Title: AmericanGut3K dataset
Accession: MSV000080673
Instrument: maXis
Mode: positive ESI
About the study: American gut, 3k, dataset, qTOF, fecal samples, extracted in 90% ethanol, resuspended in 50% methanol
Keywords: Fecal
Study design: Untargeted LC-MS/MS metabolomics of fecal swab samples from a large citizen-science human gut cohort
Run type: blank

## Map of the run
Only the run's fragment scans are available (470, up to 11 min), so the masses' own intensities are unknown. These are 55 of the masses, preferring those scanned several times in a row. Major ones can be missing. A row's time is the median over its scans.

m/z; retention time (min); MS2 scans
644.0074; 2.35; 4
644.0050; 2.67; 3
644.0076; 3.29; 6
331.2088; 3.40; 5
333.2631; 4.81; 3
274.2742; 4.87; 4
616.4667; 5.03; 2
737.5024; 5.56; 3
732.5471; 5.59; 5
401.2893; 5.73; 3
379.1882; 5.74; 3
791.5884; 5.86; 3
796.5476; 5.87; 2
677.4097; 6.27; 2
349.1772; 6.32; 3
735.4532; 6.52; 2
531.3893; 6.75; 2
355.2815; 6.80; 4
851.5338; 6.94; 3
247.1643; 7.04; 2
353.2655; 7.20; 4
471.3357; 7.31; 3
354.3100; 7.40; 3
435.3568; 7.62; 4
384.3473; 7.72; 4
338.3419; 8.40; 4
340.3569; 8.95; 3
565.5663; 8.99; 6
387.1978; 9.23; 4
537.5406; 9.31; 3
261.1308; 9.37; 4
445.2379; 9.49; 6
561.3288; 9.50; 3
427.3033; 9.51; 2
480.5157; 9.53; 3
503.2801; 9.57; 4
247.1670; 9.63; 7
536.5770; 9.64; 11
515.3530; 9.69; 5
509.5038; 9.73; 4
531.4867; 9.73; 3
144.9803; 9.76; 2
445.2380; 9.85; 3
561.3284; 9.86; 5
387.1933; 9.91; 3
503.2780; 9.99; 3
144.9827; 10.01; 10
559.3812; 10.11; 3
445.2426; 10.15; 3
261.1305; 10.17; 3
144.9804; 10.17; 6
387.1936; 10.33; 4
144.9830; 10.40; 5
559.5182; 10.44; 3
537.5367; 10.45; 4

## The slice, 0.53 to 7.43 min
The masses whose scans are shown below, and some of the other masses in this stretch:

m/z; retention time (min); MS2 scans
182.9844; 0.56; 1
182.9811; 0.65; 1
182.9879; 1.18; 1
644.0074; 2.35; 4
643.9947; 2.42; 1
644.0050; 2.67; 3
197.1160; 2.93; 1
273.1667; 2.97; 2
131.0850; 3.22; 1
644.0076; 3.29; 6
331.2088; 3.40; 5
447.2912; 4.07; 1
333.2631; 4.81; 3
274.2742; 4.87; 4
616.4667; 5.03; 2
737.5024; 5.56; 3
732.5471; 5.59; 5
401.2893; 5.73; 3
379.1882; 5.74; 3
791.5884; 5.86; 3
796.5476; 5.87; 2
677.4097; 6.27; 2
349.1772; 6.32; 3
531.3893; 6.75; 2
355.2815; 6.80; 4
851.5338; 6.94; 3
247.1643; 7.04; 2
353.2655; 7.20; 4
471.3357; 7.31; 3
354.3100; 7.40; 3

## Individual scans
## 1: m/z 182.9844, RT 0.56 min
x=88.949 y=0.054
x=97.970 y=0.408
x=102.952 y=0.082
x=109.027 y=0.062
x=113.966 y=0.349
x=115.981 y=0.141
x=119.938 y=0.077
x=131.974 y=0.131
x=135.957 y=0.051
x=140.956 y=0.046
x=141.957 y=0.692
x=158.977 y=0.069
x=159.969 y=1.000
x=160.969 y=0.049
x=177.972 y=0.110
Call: Reads as inorganic or metal-containing ion.

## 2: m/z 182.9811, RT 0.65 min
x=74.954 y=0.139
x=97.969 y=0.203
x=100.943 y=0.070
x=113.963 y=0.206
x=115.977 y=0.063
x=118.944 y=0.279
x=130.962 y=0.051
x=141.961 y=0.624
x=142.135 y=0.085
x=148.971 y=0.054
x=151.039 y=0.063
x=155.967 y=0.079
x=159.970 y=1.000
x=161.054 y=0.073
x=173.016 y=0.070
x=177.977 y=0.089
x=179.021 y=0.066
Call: Reads as inorganic or metal-containing ion.

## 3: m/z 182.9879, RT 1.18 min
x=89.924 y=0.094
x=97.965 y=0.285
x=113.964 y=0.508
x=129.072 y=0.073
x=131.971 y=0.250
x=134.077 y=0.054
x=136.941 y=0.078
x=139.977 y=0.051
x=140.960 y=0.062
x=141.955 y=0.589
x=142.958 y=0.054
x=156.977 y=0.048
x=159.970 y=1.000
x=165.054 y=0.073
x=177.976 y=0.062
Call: Reads as inorganic or metal-containing ion.

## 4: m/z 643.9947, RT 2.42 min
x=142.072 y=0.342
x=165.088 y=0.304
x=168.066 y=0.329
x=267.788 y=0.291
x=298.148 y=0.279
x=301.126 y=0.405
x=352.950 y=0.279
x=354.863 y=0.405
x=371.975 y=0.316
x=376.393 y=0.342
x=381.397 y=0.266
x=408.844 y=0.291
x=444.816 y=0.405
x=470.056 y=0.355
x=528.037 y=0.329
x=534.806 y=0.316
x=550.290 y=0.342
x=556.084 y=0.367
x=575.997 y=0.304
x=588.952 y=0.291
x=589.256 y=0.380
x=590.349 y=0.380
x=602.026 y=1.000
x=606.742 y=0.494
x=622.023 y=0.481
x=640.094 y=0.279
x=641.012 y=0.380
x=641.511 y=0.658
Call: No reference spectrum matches. No formula scored well. Small ions: 168.066 C8H10NO3+.

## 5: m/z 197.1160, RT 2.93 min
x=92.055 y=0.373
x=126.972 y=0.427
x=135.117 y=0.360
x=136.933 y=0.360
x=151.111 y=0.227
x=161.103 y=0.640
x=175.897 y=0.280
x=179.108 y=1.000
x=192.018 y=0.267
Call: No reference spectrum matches. No formula scored well. Precursor loses CH2O2 to 151.111. Small ions: 135.117 C10H15+.

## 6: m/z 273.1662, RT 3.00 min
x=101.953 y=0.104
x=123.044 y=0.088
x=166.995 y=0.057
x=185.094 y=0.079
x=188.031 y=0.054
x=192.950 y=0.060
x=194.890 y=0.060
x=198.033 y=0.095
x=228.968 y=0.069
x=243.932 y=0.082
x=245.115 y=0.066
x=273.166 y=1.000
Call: Best ion formula, uncertain: C12H26NaO5+. A better scan would help confirm this.

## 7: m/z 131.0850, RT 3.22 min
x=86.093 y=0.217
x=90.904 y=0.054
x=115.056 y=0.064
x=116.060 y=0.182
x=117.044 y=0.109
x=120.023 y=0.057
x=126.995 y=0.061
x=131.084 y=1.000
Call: Best ion formula, uncertain: C10H11+. A better scan would help confirm this.

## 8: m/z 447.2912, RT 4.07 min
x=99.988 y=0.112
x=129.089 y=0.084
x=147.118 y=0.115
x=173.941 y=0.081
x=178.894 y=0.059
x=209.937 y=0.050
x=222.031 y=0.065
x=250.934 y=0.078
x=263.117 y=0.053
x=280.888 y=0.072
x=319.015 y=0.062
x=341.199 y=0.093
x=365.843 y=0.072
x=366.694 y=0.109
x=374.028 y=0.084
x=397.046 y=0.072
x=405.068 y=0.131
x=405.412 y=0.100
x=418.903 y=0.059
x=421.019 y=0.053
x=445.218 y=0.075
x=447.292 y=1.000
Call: Best ion formula, uncertain: C21H44NaO8+. Another ion of the same compound would help confirm this.

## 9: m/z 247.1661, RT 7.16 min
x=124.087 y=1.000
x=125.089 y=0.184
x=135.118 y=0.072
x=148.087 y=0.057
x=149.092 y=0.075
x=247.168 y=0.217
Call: Best ion formula, uncertain: C12H19N6+.
Peaks:
- 124.087 = C6H10N3+ (C6H9N3 lost)
- 148.087 = C8H10N3+ (C4H9N3 lost)
- 247.168 = precursor

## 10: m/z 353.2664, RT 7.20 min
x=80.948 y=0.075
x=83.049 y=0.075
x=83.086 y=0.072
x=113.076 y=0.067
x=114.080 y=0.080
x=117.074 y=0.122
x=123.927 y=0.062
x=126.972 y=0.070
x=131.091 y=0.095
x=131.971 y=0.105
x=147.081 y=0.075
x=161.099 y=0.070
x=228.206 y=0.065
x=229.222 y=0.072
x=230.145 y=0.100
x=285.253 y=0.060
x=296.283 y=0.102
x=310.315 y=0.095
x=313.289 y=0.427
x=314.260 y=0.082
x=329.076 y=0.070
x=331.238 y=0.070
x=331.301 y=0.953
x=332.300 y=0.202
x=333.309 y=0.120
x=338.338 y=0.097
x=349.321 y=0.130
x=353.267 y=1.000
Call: Best ion formula, uncertain: C19H38NaO4+. Another ion of the same compound would help confirm this. Some main peaks are unassigned, so the spectrum may be mixed.

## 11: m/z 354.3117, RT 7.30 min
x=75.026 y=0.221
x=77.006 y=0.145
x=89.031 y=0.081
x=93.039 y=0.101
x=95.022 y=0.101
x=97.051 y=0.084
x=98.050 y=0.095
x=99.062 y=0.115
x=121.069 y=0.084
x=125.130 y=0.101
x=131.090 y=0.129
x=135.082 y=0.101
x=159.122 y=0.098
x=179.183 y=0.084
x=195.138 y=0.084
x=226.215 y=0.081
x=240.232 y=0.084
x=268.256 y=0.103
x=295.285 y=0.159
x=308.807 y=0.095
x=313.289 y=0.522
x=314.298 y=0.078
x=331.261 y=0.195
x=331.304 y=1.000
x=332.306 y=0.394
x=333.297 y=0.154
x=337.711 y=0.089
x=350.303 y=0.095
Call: Best ion formula, uncertain: C23H41NNa+. Another ion of the same compound would help confirm this. Some main peaks are unassigned, so the spectrum may be mixed.

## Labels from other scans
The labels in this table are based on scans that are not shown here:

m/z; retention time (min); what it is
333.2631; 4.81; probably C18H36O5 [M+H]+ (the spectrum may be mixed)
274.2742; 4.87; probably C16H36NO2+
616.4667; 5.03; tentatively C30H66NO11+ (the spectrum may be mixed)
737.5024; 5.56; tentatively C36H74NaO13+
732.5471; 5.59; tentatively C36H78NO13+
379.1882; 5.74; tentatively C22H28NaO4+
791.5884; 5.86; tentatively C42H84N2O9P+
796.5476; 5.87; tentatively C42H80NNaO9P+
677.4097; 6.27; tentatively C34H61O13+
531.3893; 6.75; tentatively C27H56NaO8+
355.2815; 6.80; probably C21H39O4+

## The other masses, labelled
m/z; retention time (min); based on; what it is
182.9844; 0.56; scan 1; probably an inorganic or metal-containing ion
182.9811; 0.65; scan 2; probably an inorganic or metal-containing ion
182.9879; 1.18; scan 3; probably an inorganic or metal-containing ion
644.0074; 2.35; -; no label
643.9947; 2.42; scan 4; no label
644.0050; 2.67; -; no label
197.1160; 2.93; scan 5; no label
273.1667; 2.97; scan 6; tentatively C12H26NaO5+
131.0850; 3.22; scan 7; tentatively C10H11+
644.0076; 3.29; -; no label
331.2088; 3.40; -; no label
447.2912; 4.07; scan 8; tentatively C21H44NaO8+
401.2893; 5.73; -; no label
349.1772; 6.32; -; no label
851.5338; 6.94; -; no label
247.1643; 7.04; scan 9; tentatively C12H19N6+
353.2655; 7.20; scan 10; tentatively C19H38NaO4+ (the spectrum may be mixed)
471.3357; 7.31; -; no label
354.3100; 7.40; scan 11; tentatively C23H41NNa+ (the spectrum may be mixed)